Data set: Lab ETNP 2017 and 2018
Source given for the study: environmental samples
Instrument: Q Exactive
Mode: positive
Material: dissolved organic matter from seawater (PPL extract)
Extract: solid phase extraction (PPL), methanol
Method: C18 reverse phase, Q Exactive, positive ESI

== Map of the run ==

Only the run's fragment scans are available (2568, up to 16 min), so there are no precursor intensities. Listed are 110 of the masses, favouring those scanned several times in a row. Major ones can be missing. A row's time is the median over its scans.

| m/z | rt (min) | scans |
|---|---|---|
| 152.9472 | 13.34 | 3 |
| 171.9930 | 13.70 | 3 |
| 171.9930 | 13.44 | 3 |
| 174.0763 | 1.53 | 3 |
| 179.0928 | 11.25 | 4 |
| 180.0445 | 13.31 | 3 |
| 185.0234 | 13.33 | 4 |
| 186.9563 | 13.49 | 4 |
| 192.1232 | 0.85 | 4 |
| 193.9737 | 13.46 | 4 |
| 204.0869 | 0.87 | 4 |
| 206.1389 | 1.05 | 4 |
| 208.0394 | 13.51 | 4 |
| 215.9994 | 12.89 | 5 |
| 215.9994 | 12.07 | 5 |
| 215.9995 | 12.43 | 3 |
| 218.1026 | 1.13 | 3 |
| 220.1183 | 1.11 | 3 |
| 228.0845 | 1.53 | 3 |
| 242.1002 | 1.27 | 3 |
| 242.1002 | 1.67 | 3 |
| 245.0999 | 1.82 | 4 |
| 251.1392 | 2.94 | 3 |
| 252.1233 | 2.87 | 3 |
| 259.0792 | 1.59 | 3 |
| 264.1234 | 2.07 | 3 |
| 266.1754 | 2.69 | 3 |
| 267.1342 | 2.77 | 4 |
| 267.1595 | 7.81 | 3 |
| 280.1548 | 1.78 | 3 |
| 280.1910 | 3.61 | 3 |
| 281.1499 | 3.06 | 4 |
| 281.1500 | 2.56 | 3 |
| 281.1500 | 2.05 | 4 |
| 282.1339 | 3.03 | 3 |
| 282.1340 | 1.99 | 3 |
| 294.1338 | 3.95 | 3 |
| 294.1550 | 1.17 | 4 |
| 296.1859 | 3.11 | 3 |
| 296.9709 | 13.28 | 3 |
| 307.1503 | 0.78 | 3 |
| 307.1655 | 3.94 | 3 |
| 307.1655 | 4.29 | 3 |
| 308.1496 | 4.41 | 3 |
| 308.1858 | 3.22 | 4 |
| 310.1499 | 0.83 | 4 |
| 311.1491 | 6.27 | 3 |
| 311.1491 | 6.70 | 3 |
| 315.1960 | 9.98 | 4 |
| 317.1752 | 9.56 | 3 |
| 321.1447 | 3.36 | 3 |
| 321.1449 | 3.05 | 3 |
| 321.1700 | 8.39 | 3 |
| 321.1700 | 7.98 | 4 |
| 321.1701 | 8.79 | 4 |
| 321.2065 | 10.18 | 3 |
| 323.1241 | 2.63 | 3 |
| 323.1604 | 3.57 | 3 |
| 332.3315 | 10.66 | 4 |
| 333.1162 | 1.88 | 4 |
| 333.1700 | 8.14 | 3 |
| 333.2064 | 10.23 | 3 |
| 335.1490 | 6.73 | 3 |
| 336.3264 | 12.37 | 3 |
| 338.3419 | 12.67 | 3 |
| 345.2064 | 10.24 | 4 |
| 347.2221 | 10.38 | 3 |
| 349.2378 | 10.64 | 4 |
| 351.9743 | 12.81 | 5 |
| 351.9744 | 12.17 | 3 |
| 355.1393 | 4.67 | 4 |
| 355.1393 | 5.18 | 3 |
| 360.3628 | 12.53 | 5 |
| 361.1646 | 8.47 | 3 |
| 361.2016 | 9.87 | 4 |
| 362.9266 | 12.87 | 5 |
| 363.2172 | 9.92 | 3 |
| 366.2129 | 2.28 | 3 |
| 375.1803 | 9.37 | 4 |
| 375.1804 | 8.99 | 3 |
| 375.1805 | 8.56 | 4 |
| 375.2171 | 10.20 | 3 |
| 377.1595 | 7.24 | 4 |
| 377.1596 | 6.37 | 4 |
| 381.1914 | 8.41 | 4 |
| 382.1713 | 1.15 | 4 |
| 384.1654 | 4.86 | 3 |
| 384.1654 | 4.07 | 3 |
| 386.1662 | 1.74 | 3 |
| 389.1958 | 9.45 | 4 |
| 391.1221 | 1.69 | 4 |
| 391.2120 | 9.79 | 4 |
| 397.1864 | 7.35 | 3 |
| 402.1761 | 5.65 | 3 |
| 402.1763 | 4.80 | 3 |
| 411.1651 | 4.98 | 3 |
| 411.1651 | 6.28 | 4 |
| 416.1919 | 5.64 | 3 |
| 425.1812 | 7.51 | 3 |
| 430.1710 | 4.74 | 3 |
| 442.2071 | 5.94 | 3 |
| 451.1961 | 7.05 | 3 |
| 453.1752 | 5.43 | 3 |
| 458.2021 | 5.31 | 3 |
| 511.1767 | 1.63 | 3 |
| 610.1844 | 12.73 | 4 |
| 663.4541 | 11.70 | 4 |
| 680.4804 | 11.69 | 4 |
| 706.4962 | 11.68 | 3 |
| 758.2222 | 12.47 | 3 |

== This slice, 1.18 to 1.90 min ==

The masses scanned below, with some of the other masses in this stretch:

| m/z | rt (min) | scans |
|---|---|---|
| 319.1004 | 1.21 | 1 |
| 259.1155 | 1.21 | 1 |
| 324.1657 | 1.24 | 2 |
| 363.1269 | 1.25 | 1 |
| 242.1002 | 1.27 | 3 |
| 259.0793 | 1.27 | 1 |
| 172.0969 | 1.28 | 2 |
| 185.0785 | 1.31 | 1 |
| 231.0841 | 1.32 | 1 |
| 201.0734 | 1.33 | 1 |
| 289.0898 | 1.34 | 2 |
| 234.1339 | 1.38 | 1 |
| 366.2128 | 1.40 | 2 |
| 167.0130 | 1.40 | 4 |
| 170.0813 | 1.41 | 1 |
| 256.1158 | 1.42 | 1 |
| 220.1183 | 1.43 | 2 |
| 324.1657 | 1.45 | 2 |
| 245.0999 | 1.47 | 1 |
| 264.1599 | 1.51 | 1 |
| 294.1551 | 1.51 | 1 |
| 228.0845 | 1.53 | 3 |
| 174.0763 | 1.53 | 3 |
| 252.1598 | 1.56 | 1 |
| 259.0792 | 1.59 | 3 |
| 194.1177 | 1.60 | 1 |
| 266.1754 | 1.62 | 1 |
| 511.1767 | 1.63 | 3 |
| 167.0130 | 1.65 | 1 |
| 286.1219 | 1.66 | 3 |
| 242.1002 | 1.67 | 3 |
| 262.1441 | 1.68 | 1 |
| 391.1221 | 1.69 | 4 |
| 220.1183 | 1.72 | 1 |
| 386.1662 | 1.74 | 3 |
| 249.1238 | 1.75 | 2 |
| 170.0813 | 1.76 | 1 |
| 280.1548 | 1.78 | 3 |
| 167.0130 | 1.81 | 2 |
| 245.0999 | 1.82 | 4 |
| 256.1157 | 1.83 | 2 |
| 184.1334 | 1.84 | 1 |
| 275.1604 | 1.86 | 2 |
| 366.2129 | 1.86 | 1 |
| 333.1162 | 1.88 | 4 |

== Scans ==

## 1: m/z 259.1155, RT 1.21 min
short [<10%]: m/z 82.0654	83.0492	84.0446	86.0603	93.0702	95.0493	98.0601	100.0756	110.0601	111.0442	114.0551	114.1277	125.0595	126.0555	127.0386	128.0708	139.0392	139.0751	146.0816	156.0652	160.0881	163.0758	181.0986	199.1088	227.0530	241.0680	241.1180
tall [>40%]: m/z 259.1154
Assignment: Low-mass fragments fit 128.0708 C6H10NO2+, 126.0555 C6H8NO2+, 125.0595 C7H9O2+, 114.0551 C5H8NO2+, 110.0601 C6H8NO+, 100.0756 C5H10NO+, 98.0601 C5H8NO+, 95.0493 C6H7O+, 93.0702 C7H9+, 86.0603 C4H8NO+, 84.0446 C4H6NO+, 83.0492 C5H7O+, 82.0654 C5H8N+.

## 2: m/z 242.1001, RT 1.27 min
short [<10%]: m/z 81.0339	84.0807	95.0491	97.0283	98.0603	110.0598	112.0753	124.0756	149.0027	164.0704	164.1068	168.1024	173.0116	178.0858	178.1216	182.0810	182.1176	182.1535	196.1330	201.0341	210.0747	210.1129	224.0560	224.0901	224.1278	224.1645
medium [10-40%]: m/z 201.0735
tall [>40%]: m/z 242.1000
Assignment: Tentative composition C9H17NNaO5+.
Fragment ions: 242.1000 precursor | 224.0901 C9H15NNaO4+ | 210.0747 C8H13NNaO4+ | 201.0735 C7H14NaO5+ | 182.0810 C9H12NO3+ | 168.1024 C9H14NO2+ | 164.0704 C9H10NO2+ | 124.0756 C7H10NO+ | 112.0753 C6H10NO+ | 110.0598 C6H8NO+ | 98.0603 C5H8NO+ | 97.0283 C5H5O2+ | 95.0491 C6H7O+ | 84.0807 C5H10N+ | 81.0339 C5H5O+

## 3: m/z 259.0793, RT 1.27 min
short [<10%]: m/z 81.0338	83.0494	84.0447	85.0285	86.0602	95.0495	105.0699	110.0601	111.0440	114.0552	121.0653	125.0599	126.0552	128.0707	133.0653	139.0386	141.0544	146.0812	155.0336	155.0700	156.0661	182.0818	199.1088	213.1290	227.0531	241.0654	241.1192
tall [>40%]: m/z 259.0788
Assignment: Precursor loses CH4O to 227.0531. Low-mass fragments fit 156.0661 C7H10NO3+, 128.0707 C6H10NO2+, 126.0552 C6H8NO2+, 121.0653 C8H9O+, 114.0552 C5H8NO2+, 111.0440 C6H7O2+, 110.0601 C6H8NO+, 105.0699 C8H9+, 95.0495 C6H7O+, 86.0602 C4H8NO+, 85.0285 C4H5O2+, 84.0447 C4H6NO+, 83.0494 C5H7O+, 81.0338 C5H5O+.

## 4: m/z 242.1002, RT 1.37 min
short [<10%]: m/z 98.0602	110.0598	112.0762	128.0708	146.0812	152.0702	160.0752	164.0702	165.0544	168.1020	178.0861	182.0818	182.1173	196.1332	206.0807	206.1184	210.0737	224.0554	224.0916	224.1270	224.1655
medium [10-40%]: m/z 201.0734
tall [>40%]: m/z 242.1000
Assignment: Tentative composition C9H17NNaO5+.
Fragment ions: 242.1000 precursor | 210.0737 C8H13NNaO4+ | 201.0734 C7H14NaO5+ | 182.0818 C9H12NO3+ | 168.1020 C9H14NO2+ | 165.0544 C9H9O3+ | 164.0702 C9H10NO2+ | 152.0702 C8H10NO2+ | 146.0812 C6H12NO3+ | 128.0708 C6H10NO2+ | 112.0762 C6H10NO+ | 110.0598 C6H8NO+ | 98.0602 C5H8NO+

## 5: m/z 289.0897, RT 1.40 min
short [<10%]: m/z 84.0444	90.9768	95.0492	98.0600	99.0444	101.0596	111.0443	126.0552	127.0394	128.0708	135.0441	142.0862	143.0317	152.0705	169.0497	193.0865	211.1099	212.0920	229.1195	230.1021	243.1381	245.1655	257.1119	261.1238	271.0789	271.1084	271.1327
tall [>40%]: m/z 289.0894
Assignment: Precursor loses H2O to 271.0789, C6H10O4 to 143.0317. Low-mass fragments fit 152.0705 C8H10NO2+, 142.0862 C7H12NO2+, 128.0708 C6H10NO2+, 127.0394 C6H7O3+, 126.0552 C6H8NO2+, 111.0443 C6H7O2+, 101.0596 C5H9O2+, 99.0444 C5H7O2+, 98.0600 C5H8NO+, 95.0492 C6H7O+, 84.0444 C4H6NO+.

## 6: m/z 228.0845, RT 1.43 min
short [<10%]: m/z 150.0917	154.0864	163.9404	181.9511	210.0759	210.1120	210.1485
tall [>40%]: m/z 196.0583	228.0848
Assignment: Ion C8H15NNaO5+, likely [M+Na]+ of C8H15NO5; structure open.
Fragment ions: 228.0848 precursor | 196.0583 C7H11NNaO4+

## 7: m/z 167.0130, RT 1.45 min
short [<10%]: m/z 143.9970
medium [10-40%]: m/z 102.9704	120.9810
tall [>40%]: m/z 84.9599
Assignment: Reads as inorganic or metal-containing ion.

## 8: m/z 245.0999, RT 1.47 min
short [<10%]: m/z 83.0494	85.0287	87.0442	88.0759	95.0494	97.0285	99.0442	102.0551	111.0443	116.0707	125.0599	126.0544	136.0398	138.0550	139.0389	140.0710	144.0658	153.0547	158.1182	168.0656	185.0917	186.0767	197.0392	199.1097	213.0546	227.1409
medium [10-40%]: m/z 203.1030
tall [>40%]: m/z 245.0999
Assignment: Tentative composition C9H18NaO6+.

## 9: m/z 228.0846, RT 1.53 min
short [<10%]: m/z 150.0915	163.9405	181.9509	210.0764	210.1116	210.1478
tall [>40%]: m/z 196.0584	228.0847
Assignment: Ion C8H15NNaO5+, likely [M+Na]+ of C8H15NO5; structure open.
Fragment ions: 228.0847 precursor | 196.0584 C7H11NNaO4+

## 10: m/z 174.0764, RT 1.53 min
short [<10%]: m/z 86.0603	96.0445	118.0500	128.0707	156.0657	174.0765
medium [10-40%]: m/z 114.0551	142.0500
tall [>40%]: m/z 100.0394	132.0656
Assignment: Ion C7H12NO4+, likely [M+H]+ of C7H11NO4; structure open.
Fragment ions: 174.0765 precursor | 156.0657 C7H10NO3+ | 142.0500 C6H8NO3+ | 132.0656 C5H10NO3+ | 128.0707 C6H10NO2+ | 114.0551 C5H8NO2+ | 100.0394 C4H6NO2+ | 96.0445 C5H6NO+

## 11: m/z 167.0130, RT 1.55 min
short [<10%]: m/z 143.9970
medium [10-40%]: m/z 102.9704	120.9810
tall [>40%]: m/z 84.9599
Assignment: Reads as inorganic or metal-containing ion.

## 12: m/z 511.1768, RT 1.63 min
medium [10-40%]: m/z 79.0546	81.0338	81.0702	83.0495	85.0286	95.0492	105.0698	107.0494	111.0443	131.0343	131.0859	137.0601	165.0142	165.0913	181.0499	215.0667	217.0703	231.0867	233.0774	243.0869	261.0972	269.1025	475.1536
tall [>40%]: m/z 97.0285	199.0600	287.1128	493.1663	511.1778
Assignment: Ranked ion formulas (unconfirmed): C19H31N2O14+, score 0.82. If C19H31N2O14+: fragments: 493.1663 C19H29N2O13+, 287.1128 C13H19O7+, 269.1025 C13H17O6+, 261.0972 C11H17O7+, 243.0869 C11H15O6+, 233.0774 C8H13N2O6+, 231.0867 C10H15O6+, 217.0703 C9H13O6+, 215.0667 C8H11N2O5+, 199.0600 C9H11O5+, 181.0499 C9H9O4+, 165.0913 C10H13O2+, 165.0142 C3H5N2O6+, 137.0601 C8H9O2+, 131.0859 C10H11+, 131.0343 C5H7O4+, 111.0443 C6H7O2+, 107.0494 C7H7O+, 105.0698 C8H9+, 97.0285 C5H5O2+, 95.0492 C6H7O+, 85.0286 C4H5O2+, 83.0495 C5H7O+, 81.0702 C6H9+, 81.0338 C5H5O+, 79.0546 C6H7+. Precursor loses H2O to 493.1663.

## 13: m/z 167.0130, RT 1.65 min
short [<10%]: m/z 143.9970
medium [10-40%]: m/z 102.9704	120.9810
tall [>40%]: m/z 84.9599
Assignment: Reads as inorganic or metal-containing ion.

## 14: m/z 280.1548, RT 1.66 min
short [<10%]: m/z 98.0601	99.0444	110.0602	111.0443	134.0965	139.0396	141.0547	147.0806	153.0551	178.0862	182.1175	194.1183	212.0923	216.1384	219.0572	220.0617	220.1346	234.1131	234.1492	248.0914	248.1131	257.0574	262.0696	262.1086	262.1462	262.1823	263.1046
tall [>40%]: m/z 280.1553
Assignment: Tentative composition C15H22NO4+.
Fragment ions: 280.1553 precursor | 234.1492 C14H20NO2+ | 234.1131 C13H16NO3+ | 216.1384 C14H18NO+ | 212.0923 C10H14NO4+ | 194.1183 C11H16NO2+ | 182.1175 C10H16NO2+ | 178.0862 C10H12NO2+ | 153.0551 C8H9O3+ | 147.0806 C10H11O+ | 141.0547 C7H9O3+ | 139.0396 C7H7O3+ | 134.0965 C9H12N+ | 111.0443 C6H7O2+ | 110.0602 C6H8NO+ | 99.0444 C5H7O2+ | 98.0601 C5H8NO+

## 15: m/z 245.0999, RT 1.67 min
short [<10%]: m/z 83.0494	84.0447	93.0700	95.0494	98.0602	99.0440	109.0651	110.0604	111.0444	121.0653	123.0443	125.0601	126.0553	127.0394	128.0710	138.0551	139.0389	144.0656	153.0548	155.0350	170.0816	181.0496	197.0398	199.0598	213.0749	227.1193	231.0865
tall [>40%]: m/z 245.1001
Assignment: Ion C9H18NaO6+, likely [M+Na]+ of C9H18O6; structure open. This scan alone may not settle the call.
Fragment ions: 245.1001 precursor | 153.0548 C8H9O3+ | 139.0389 C7H7O3+ | 127.0394 C6H7O3+ | 125.0601 C7H9O2+ | 123.0443 C7H7O2+ | 121.0653 C8H9O+ | 111.0444 C6H7O2+ | 109.0651 C7H9O+ | 99.0440 C5H7O2+ | 95.0494 C6H7O+ | 93.0700 C7H9+ | 83.0494 C5H7O+

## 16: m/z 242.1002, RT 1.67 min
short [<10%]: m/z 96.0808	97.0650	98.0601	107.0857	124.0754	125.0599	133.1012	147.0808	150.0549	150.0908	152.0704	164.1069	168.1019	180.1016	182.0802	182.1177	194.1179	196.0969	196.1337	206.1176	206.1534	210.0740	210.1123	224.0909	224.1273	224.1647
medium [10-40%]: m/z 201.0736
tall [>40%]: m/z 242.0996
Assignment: Tentative composition C9H17NNaO5+. This scan alone may not settle the call.
Fragment ions: 242.0996 precursor | 210.0740 C8H13NNaO4+ | 201.0736 C7H14NaO5+ | 168.1019 C9H14NO2+ | 152.0704 C8H10NO2+ | 150.0908 C9H12NO+ | 150.0549 C8H8NO2+ | 125.0599 C7H9O2+ | 124.0754 C7H10NO+ | 107.0857 C8H11+ | 98.0601 C5H8NO+ | 97.0650 C6H9O+ | 96.0808 C6H10N+

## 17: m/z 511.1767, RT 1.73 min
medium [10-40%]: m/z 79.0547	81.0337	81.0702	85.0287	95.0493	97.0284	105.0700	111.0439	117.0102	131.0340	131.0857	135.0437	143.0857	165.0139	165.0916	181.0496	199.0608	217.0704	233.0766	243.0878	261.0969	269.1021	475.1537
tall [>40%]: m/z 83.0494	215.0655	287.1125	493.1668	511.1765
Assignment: Precursor loses H2O to 493.1668. Low-mass fragments fit 165.0916 C10H13O2+, 143.0857 C11H11+, 131.0857 C10H11+, 131.0340 C5H7O4+, 111.0439 C6H7O2+, 105.0700 C8H9+, 97.0284 C5H5O2+, 95.0493 C6H7O+, 85.0287 C4H5O2+, 83.0494 C5H7O+, 81.0702 C6H9+, 81.0337 C5H5O+, 79.0547 C6H7+.

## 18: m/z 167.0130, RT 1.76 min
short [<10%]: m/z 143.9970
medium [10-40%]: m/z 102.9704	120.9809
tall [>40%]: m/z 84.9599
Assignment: Reads as inorganic or metal-containing ion.

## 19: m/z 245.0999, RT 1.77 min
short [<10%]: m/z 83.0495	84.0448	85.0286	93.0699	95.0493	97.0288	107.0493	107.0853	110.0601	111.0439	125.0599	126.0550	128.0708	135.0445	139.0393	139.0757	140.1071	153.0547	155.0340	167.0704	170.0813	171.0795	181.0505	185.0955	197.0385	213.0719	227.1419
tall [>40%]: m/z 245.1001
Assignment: Low-mass fragments fit 170.0813 C8H12NO3+, 140.1071 C8H14NO+, 128.0708 C6H10NO2+, 126.0550 C6H8NO2+, 111.0439 C6H7O2+, 110.0601 C6H8NO+, 107.0853 C8H11+, 107.0493 C7H7O+, 95.0493 C6H7O+, 93.0699 C7H9+, 84.0448 C4H6NO+, 83.0495 C5H7O+.

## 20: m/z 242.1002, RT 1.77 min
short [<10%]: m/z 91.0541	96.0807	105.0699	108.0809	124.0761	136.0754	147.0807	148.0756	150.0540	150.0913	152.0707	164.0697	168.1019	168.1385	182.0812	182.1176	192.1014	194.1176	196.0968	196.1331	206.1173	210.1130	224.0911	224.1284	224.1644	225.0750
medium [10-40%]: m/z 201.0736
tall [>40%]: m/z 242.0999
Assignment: Tentative composition C9H17NNaO5+. This scan alone may not settle the call.
Fragment ions: 242.0999 precursor | 201.0736 C7H14NaO5+ | 182.0812 C9H12NO3+ | 168.1019 C9H14NO2+ | 152.0707 C8H10NO2+ | 150.0913 C9H12NO+ | 148.0756 C9H10NO+ | 136.0754 C8H10NO+ | 124.0761 C7H10NO+ | 108.0809 C7H10N+ | 105.0699 C8H9+ | 96.0807 C6H10N+ | 91.0541 C7H7+

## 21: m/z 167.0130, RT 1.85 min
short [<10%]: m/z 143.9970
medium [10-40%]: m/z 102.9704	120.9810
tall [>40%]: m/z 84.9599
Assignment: Reads as inorganic or metal-containing ion.

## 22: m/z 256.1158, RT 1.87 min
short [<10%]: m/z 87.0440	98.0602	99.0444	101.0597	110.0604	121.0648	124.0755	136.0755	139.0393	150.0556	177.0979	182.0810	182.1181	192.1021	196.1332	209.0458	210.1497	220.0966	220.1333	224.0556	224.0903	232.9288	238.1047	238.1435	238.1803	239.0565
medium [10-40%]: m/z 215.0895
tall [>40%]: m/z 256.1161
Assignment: Ranked ion formulas (unconfirmed): C10H19NNaO5+, score 0.23. Precursor loses H2O to 238.1047, CH4O to 224.0903. Low-mass fragments fit 124.0755 C7H10NO+, 101.0597 C5H9O2+, 87.0440 C4H7O2+.

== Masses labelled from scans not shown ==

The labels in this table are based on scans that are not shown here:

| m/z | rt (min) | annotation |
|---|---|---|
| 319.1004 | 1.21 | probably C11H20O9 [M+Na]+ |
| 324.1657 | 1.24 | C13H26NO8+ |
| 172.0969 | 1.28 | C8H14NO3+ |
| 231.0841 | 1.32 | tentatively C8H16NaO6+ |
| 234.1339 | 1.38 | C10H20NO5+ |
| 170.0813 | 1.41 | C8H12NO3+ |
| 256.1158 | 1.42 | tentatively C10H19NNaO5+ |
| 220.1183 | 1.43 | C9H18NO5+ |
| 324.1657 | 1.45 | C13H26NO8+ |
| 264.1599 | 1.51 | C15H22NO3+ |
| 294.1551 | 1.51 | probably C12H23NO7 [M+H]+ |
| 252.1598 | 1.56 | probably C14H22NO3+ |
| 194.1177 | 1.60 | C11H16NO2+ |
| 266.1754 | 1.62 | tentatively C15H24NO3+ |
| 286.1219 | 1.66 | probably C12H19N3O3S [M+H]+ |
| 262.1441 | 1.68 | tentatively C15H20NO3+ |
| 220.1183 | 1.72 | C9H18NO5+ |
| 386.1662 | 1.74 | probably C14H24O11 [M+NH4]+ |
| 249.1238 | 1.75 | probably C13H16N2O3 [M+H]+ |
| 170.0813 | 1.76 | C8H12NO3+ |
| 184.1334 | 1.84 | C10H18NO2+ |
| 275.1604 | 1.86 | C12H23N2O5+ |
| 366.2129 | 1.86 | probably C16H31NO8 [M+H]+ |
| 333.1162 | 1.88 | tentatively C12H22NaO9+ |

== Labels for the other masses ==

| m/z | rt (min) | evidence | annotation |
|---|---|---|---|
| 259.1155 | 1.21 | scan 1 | unassigned |
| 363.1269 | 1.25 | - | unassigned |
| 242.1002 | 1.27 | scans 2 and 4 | tentatively C9H17NNaO5+ |
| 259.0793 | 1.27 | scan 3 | unassigned |
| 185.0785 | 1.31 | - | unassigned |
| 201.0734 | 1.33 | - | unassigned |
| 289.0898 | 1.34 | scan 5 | unassigned |
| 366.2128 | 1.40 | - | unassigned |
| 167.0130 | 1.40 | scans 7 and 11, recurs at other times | probably an inorganic or metal-containing ion (perhaps background, or a peak's tail) |
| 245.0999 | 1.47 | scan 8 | tentatively C9H18NaO6+ |
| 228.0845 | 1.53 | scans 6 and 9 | probably C8H15NO5 [M+Na]+ |
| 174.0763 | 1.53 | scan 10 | probably C7H11NO4 [M+H]+ |
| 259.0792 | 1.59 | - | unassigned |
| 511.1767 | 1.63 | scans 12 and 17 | unassigned |
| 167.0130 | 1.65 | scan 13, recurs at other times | probably an inorganic or metal-containing ion (perhaps background, or a peak's tail) |
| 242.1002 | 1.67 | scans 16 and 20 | tentatively C9H17NNaO5+ |
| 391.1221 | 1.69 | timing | probably [M+Na]+ of the molecule that gives 386.1662 (C14H24O11) |
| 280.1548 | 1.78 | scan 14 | tentatively C15H22NO4+ |
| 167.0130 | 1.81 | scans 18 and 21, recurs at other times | probably an inorganic or metal-containing ion (perhaps background, or a peak's tail) |
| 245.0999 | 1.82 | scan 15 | probably C9H18O6 [M+Na]+ |
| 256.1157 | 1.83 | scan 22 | unassigned |

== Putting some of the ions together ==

- At 1.74 min, 2 masses probably come from one molecule, C14H24O11: 386.1662 [M+NH4]+ and 391.1221 [M+Na]+.